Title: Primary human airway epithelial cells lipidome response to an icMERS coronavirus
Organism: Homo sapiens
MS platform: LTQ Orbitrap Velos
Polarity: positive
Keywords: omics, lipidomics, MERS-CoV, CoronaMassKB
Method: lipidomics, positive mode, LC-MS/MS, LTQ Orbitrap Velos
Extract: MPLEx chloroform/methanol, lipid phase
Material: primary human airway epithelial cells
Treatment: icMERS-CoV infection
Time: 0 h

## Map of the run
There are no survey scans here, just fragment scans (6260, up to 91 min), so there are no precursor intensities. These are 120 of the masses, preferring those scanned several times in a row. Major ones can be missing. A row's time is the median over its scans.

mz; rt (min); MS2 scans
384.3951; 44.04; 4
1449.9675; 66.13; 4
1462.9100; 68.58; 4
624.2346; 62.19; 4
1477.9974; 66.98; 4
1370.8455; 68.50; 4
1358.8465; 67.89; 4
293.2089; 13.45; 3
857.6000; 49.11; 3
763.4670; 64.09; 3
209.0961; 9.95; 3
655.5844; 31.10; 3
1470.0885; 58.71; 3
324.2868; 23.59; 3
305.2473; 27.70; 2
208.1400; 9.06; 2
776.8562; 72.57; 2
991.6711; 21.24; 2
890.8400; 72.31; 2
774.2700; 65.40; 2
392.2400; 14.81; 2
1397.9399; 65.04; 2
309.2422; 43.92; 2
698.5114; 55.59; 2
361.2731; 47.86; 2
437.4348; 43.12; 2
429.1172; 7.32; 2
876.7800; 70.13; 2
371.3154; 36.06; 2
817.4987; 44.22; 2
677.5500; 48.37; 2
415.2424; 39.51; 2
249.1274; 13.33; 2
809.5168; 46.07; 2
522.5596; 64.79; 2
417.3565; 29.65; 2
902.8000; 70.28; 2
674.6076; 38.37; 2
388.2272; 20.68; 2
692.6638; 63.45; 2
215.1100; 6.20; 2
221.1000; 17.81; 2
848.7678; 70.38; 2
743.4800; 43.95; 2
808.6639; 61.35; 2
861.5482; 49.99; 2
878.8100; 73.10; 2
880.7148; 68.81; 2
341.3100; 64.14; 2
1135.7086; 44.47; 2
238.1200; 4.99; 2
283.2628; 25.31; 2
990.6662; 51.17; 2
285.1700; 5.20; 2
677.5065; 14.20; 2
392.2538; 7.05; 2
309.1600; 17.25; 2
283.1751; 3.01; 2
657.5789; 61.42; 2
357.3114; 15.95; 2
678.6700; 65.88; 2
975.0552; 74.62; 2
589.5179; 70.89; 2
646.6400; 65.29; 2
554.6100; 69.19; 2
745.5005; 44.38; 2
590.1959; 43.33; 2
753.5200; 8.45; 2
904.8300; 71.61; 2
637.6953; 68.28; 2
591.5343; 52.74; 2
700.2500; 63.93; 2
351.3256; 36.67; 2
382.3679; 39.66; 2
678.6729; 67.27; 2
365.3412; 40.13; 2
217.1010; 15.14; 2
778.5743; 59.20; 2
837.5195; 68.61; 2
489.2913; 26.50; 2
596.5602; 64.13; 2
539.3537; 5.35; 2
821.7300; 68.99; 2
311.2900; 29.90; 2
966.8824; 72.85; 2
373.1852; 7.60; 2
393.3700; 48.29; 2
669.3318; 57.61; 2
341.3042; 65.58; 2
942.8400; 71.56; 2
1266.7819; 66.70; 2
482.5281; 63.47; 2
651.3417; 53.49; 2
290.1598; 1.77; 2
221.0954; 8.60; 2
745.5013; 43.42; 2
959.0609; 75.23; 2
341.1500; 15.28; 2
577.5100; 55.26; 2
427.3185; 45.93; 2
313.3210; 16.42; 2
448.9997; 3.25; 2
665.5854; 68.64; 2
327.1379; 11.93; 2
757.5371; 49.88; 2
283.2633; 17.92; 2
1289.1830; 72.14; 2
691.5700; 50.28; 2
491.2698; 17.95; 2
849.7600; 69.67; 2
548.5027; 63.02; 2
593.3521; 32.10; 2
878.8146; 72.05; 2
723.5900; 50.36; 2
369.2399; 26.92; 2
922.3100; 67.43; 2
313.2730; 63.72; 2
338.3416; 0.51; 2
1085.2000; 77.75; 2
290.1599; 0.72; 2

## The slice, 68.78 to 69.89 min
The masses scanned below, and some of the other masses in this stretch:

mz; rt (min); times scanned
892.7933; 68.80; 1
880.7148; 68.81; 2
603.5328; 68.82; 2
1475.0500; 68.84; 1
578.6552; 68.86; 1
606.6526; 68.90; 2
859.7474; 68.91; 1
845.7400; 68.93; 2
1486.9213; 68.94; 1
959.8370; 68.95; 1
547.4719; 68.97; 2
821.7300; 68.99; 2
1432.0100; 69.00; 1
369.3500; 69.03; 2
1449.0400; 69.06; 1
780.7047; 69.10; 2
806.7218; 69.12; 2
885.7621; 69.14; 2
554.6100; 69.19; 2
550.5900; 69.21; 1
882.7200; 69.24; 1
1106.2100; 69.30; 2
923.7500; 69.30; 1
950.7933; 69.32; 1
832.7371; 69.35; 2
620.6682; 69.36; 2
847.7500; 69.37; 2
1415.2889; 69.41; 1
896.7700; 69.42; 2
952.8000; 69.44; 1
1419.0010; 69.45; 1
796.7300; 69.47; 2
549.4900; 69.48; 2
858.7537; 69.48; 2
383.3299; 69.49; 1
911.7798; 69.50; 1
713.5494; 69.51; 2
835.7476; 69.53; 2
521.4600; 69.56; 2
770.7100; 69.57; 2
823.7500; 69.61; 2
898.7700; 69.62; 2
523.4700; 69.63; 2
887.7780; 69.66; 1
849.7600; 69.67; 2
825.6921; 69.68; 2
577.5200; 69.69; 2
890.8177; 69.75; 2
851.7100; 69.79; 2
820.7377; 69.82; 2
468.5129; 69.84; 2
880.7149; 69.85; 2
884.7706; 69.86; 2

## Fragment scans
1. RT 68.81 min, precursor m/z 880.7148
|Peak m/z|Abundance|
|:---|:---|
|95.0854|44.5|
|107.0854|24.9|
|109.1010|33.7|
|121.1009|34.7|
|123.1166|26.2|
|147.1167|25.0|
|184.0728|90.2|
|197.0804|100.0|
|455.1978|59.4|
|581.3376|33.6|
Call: Lipid: PC O-44:4 (C52H98NO7P, [M+H]+). Only the total of carbons and double bonds is known.
Peaks: 95.0854: C7H11+; 107.0854: C8H11+; 109.1010: C8H13+; 121.1009: C9H13+; 123.1166: C9H15+; 147.1167: C11H15+; 184.0728: C5H15NO4P+; 197.0804: C10H13O4+

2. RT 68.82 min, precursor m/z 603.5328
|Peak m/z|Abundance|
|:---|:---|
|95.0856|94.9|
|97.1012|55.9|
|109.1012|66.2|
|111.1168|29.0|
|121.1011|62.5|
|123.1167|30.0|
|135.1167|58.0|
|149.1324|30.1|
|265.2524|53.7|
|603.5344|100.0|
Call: Ion C39H71O4+, likely [M+H-H2O]+ of C39H72O5; structure open. Likely class: Glycerolipids.
Peaks: 95.0856: C7H11+; 97.1012: C7H13+; 109.1012: C8H13+; 111.1168: C8H15+; 121.1011: C9H13+; 123.1167: C9H15+; 135.1167: C10H15+; 149.1324: C11H17+; 265.2524: C18H33O+; 603.5344: precursor

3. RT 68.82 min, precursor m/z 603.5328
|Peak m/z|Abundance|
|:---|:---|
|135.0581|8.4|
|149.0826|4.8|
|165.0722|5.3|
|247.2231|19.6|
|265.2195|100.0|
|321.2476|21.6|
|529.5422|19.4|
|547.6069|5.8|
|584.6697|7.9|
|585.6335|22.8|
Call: Ion formula C39H71O4+; adduct and structure open. A better scan would help confirm this. Some main peaks are unassigned, so the spectrum may be mixed.

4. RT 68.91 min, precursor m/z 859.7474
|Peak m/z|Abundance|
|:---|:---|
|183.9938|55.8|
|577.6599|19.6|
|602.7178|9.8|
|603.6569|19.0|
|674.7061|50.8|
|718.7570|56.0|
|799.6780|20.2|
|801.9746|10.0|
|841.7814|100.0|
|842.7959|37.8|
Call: Ion formula probably C53H99N2O6+. Another ion of the same compound would help confirm this.

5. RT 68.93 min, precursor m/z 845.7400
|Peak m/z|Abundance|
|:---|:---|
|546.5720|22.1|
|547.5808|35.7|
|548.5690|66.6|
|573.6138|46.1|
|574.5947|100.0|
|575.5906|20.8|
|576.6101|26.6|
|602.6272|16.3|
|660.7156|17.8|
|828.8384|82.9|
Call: Ion formula probably C53H98NO6+. What was isolated is the M+1 isotope of that ion.

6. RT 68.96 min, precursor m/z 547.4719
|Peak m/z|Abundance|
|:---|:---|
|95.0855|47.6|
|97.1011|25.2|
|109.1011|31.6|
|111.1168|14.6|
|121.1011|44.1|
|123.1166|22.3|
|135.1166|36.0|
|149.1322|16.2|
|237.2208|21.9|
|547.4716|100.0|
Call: Ion C35H63O4+, likely [M+H-H2O]+ of C35H64O5; structure open. Likely class: Glycerolipids.
Peaks: 95.0855: C7H11+; 97.1011: C7H13+; 109.1011: C8H13+; 111.1168: C8H15+; 121.1011: C9H13+; 123.1166: C9H15+; 135.1166: C10H15+; 149.1322: C11H17+; 237.2208: C16H29O+; 547.4716: precursor

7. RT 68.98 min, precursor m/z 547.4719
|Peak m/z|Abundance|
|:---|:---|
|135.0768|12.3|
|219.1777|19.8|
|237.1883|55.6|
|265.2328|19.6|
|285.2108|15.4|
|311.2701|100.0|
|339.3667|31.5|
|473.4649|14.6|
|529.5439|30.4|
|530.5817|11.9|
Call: Ion formula C35H63O4+; adduct and structure open. A better scan would help confirm this. Some main peaks are unassigned, so the spectrum may be mixed.

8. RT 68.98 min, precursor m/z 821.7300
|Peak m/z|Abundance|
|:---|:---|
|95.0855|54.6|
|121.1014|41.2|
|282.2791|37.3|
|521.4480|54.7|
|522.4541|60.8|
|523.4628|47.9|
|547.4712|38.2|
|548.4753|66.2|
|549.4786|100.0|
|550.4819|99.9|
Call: Low-mass fragments fit 121.1014 C9H13+, 95.0855 C7H11+. Formula: undetermined. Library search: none. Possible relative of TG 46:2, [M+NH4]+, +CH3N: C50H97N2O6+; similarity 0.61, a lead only.

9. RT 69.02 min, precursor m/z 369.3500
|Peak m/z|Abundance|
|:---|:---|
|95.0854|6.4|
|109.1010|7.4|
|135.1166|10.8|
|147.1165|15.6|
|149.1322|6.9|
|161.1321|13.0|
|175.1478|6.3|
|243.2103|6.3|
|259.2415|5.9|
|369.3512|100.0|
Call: Ion formula C27H45+; adduct and structure open.
Peaks: 95.0854: C7H11+; 109.1010: C8H13+; 135.1166: C10H15+; 147.1165: C11H15+; 149.1322: C11H17+; 161.1321: C12H17+; 175.1478: C13H19+; 243.2103: C18H27+; 259.2415: C19H31+; 369.3512: precursor

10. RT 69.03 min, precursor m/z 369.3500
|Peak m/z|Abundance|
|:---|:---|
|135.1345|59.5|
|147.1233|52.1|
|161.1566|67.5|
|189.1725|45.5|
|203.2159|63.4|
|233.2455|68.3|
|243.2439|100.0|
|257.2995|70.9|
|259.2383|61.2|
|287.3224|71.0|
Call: Ion formula C27H45+; adduct and structure open. A better scan would help confirm this. Some main peaks are unassigned, so the spectrum may be mixed.

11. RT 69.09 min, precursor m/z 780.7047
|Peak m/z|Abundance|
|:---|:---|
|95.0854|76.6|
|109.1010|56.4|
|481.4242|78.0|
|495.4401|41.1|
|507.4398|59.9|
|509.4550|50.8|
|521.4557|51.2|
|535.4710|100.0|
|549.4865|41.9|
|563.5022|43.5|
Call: [M+NH4]+ of TG 45:1, C48H90O6 (rule-based lipid annotation).
Peaks: 95.0854: C7H11+; 109.1010: C8H13+; 481.4242: C30H57O4+; 495.4401: C31H59O4+; 507.4398: C32H59O4+; 509.4550: C32H61O4+; 521.4557: C33H61O4+; 535.4710: C34H63O4+; 549.4865: C35H65O4+; 563.5022: C36H67O4+

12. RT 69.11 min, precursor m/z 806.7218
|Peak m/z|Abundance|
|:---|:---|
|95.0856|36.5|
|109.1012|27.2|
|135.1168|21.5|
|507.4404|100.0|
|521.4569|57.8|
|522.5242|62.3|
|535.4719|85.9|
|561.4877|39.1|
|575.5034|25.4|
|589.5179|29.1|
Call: Ion formula C50H96NO6+; adduct and structure open. Likely class: Glycerolipids.
Peaks: 95.0856: C7H11+; 109.1012: C8H13+; 135.1168: C10H15+; 507.4404: C32H59O4+; 521.4569: C33H61O4+; 522.5242: C34H68NO2+; 535.4719: C34H63O4+; 561.4877: C36H65O4+; 575.5034: C37H67O4+; 589.5179: C38H69O4+

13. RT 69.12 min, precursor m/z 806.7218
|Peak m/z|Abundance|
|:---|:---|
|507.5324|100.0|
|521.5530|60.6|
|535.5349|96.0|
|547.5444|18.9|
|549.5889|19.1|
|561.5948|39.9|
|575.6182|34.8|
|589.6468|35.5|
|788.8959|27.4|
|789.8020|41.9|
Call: Ion formula C50H96NO6+; adduct and structure open. A better scan would help confirm this.

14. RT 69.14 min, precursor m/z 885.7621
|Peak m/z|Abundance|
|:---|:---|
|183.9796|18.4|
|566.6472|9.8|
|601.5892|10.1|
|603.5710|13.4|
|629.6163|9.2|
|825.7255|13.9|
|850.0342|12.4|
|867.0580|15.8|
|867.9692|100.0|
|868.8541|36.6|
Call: Ion formula probably C55H101N2O6+. Another ion of the same compound would help confirm this.

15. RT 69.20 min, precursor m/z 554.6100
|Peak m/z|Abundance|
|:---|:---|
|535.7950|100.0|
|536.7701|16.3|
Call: Likely inorganic or metal-containing ion.

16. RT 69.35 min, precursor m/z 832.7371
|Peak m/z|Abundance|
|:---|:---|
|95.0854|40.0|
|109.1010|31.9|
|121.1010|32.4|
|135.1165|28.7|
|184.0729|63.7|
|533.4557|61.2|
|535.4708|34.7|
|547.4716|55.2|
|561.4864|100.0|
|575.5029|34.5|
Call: Formula only (level 4): ion C52H98NO6+; adduct uncertain.
Peaks: 95.0854: C7H11+; 109.1010: C8H13+; 121.1010: C9H13+; 135.1165: C10H15+; 533.4557: C34H61O4+; 535.4708: C34H63O4+; 547.4716: C35H63O4+; 561.4864: C36H65O4+; 575.5029: C37H67O4+

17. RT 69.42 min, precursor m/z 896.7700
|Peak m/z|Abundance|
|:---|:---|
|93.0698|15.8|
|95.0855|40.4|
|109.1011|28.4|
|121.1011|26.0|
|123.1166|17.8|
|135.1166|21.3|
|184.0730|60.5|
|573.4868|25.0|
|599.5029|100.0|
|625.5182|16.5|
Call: Lipid: TG 54:6 (C57H98O6, [M+NH4]+).
Peaks: 93.0698: C7H9+; 95.0855: C7H11+; 109.1011: C8H13+; 121.1011: C9H13+; 123.1166: C9H15+; 135.1166: C10H15+; 573.4868: C37H65O4+; 599.5029: C39H67O4+; 625.5182: C41H69O4+

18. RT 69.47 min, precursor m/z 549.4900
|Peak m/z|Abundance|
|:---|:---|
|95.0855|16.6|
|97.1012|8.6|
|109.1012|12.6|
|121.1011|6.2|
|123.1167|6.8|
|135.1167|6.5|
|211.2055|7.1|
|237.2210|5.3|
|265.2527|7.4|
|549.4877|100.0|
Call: Ion C35H65O4+, likely [M+H-H2O]+ of C35H66O5; structure open. Likely class: Glycerolipids.
Peaks: 95.0855: C7H11+; 97.1012: C7H13+; 109.1012: C8H13+; 121.1011: C9H13+; 123.1167: C9H15+; 135.1167: C10H15+; 211.2055: C14H27O+; 237.2210: C16H29O+; 265.2527: C18H33O+; 549.4877: precursor

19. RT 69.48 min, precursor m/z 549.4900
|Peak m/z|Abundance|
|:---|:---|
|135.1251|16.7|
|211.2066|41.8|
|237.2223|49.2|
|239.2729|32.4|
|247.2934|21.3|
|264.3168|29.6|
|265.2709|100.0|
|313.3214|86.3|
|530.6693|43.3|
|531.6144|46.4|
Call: Ion formula C35H65O4+; adduct and structure open. A better scan would help confirm this.

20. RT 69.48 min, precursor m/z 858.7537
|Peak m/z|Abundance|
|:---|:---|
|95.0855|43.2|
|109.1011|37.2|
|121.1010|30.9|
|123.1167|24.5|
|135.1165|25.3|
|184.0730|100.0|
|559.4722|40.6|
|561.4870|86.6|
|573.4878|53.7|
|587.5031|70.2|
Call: Lipid: TG 51:4 (C54H96O6, [M+NH4]+).
Peaks: 95.0855: C7H11+; 109.1011: C8H13+; 121.1010: C9H13+; 123.1167: C9H15+; 135.1165: C10H15+; 559.4722: C36H63O4+; 561.4870: C36H65O4+; 573.4878: C37H65O4+; 587.5031: C38H67O4+

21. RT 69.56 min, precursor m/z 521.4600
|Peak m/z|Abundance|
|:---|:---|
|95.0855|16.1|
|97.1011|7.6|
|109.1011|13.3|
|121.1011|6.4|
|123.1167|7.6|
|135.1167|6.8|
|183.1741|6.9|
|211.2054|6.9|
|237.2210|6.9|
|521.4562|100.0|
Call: Ion C33H61O4+, likely [M+H-H2O]+ of C33H62O5; structure open. Likely class: Glycerolipids.
Peaks: 95.0855: C7H11+; 97.1011: C7H13+; 109.1011: C8H13+; 121.1011: C9H13+; 123.1167: C9H15+; 135.1167: C10H15+; 183.1741: C12H23O+; 211.2054: C14H27O+; 237.2210: C16H29O+; 521.4562: precursor

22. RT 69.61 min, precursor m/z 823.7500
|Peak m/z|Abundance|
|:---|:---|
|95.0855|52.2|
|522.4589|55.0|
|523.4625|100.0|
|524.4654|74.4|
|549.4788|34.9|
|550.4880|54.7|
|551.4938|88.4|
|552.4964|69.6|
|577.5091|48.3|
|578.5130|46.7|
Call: Ion C50H99N2O6+; neutral C50H95NO6, RDBE 4; structure open.
Peaks: 95.0855: C7H11+; 524.4654: C32H62NO4+; 552.4964: C34H66NO4+; 577.5091: C36H67NO4+•; 578.5130: C36H68NO4+

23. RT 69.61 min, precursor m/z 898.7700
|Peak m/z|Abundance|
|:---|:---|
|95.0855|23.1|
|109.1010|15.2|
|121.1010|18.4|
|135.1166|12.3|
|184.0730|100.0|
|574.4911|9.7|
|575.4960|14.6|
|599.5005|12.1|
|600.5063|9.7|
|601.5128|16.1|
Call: Low-mass fragments fit 135.1166 C10H15+, 121.1010 C9H13+, 109.1010 C8H13+, 95.0855 C7H11+. Formula: undetermined. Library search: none.

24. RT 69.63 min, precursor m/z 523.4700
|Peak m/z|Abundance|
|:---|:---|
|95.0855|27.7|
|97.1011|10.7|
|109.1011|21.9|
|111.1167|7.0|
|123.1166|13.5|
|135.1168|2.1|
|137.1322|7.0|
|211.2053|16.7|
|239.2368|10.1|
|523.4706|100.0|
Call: Ion formula probably C33H63O4+.
Peaks: 95.0855: C7H11+; 97.1011: C7H13+; 109.1011: C8H13+; 111.1167: C8H15+; 123.1166: C9H15+; 135.1168: C10H15+; 137.1322: C10H17+; 211.2053: C14H27O+; 239.2368: C16H31O+; 523.4706: precursor

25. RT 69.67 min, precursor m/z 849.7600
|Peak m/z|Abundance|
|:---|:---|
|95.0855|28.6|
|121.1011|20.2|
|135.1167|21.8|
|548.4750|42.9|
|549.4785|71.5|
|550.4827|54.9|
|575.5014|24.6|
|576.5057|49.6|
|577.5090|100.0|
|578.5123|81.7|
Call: Low-mass fragments fit 135.1167 C10H15+, 121.1011 C9H13+, 95.0855 C7H11+. Formula: undetermined. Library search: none.

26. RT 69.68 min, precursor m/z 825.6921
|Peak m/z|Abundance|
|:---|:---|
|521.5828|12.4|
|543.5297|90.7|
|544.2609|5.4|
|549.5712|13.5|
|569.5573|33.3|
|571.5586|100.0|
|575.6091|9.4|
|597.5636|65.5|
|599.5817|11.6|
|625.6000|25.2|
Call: Ion formula probably C51H94NaO6+. A better scan would help confirm this.

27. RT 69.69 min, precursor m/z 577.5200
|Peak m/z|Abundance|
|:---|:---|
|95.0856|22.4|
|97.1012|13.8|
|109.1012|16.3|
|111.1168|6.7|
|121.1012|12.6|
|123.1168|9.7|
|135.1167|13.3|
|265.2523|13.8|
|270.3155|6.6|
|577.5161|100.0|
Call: Ion formula C37H69O4+; adduct and structure open. Likely class: Glycerolipids.
Peaks: 95.0856: C7H11+; 97.1012: C7H13+; 109.1012: C8H13+; 111.1168: C8H15+; 121.1012: C9H13+; 123.1168: C9H15+; 135.1167: C10H15+; 265.2523: C18H33O+; 577.5161: precursor

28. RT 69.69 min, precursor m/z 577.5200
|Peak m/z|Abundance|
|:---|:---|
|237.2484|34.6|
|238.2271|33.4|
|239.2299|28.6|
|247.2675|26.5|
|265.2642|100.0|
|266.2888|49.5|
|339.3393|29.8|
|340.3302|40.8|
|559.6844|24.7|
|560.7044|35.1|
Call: Ion formula C37H69O4+; adduct and structure open. A better scan would help confirm this.

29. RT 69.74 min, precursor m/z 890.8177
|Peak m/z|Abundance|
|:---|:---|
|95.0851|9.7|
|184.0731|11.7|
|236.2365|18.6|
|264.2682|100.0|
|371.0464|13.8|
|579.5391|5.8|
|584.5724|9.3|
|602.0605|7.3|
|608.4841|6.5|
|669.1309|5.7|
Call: Ion formula C56H108NO6+; adduct and structure open.
Peaks: 95.0851: C7H11+; 236.2365: C16H30N+; 264.2682: C18H34N+; 608.4841: C36H66NO6+

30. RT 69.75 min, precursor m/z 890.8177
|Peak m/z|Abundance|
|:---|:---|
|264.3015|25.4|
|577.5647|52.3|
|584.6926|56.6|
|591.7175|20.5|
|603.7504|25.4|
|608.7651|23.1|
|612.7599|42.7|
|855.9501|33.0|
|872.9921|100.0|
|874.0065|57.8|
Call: Ion formula probably C56H108NO6+.

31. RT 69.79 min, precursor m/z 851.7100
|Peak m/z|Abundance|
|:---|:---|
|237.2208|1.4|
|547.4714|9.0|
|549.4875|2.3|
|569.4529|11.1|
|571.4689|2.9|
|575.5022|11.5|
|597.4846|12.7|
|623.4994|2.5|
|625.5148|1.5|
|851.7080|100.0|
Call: Ion C53H96NaO6+, likely [M+Na]+ of C53H96O6; structure open. Likely class: Glycerolipids.
Peaks: 237.2208: C16H29O+; 623.4994: C39H68NaO4+; 851.7080: precursor

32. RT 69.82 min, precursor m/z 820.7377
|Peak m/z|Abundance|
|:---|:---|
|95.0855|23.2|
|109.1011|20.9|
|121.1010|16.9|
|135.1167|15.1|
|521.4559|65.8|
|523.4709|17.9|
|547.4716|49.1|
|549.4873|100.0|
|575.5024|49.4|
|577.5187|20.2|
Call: triacylglycerol; TG 48:2; C51H94O6; [M+NH4]+.
Peaks: 95.0855: C7H11+; 109.1011: C8H13+; 121.1010: C9H13+; 135.1167: C10H15+; 521.4559: C33H61O4+; 523.4709: C33H63O4+; 547.4716: C35H63O4+; 549.4873: C35H65O4+; 575.5024: C37H67O4+; 577.5187: C37H69O4+

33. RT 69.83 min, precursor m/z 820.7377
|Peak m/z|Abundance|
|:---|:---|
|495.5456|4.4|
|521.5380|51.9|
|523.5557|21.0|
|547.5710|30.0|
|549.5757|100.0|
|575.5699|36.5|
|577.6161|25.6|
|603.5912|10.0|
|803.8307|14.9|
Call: Ion formula C51H98NO6+; adduct and structure open. A better scan would help confirm this. Some main peaks are unassigned, so the spectrum may be mixed.

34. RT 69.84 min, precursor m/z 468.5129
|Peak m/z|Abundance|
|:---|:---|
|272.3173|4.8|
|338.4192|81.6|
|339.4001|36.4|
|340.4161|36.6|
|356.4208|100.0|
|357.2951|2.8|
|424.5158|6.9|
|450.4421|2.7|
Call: Ion formula C31H66NO+; adduct and structure open. A better scan would help confirm this. Some main peaks are unassigned, so the spectrum may be mixed.

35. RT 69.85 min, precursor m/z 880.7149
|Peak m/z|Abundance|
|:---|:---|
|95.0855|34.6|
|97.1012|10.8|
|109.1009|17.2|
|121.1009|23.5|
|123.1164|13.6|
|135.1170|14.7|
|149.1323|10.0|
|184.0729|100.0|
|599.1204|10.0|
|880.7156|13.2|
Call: ether phosphatidylcholine; PC O-44:4; C52H98NO7P; [M+H]+.
Peaks: 95.0855: C7H11+; 97.1012: C7H13+; 109.1009: C8H13+; 121.1009: C9H13+; 123.1164: C9H15+; 135.1170: C10H15+; 149.1323: C11H17+; 184.0729: C5H15NO4P+; 880.7156: precursor

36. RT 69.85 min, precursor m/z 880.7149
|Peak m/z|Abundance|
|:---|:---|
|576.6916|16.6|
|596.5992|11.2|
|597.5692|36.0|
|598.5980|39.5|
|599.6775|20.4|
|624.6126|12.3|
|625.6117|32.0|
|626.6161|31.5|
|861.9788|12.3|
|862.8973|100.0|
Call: Ion formula probably C52H99NO7P+. A better scan would help confirm this.

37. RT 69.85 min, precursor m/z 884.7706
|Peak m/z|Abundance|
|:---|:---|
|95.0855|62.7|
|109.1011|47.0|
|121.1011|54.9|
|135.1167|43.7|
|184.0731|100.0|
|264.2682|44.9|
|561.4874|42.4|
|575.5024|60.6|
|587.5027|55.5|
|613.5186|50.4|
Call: Formula only (level 4): ion C56H102NO6+; adduct uncertain.
Peaks: 95.0855: C7H11+; 109.1011: C8H13+; 121.1011: C9H13+; 135.1167: C10H15+; 264.2682: C18H34N+; 561.4874: C36H65O4+; 575.5024: C37H67O4+; 587.5027: C38H67O4+; 613.5186: C40H69O4+

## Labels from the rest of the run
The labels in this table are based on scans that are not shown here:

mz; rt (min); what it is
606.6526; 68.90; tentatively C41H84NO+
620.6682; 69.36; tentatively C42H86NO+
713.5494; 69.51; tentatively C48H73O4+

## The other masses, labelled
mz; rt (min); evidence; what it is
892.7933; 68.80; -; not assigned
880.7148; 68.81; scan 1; PC O-44:4, C52H98NO7P [M+H]+
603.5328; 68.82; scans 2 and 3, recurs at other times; probably C39H72O5 [M+H-H2O]+ (perhaps background, or a peak's tail)
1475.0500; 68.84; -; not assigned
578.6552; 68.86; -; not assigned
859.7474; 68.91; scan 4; tentatively C53H99N2O6+
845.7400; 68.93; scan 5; perhaps an isotope peak of C53H98NO6+
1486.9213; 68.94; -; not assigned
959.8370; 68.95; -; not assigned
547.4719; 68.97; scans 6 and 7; probably C35H64O5 [M+H-H2O]+
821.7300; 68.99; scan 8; not assigned
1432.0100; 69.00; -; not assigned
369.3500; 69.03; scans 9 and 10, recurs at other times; C27H45+ (perhaps background, or a peak's tail)
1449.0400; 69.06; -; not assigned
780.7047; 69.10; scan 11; TG 45:1, C48H90O6 [M+NH4]+
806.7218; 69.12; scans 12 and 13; C50H96NO6+
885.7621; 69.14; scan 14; tentatively C55H101N2O6+
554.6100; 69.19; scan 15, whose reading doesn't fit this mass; not assigned
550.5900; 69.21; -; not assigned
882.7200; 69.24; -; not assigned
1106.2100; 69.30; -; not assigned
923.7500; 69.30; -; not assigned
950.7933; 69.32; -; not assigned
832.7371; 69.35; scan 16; C52H98NO6+
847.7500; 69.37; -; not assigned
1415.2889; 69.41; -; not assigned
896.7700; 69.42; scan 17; TG 54:6, C57H98O6 [M+NH4]+
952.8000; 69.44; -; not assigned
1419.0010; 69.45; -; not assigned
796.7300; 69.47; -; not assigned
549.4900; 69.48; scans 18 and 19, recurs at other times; probably C35H66O5 [M+H-H2O]+ (perhaps background, or a peak's tail)
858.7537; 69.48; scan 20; TG 51:4, C54H96O6 [M+NH4]+
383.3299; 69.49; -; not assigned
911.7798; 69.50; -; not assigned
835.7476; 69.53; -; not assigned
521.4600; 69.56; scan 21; probably C33H62O5 [M+H-H2O]+
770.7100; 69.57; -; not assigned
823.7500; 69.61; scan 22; C50H99N2O6+
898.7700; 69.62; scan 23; not assigned
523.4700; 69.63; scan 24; tentatively C33H63O4+
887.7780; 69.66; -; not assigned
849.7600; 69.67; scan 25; not assigned
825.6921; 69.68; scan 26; tentatively C51H94NaO6+
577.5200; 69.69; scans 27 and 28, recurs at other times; C37H69O4+ (perhaps background, or a peak's tail)
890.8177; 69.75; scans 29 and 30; C56H108NO6+
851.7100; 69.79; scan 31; probably C53H96O6 [M+Na]+
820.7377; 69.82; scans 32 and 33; TG 48:2, C51H94O6 [M+NH4]+
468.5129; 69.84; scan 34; probably C31H66NO+ (the spectrum may be mixed)
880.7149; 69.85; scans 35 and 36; PC O-44:4, C52H98NO7P [M+H]+
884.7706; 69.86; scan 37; C56H102NO6+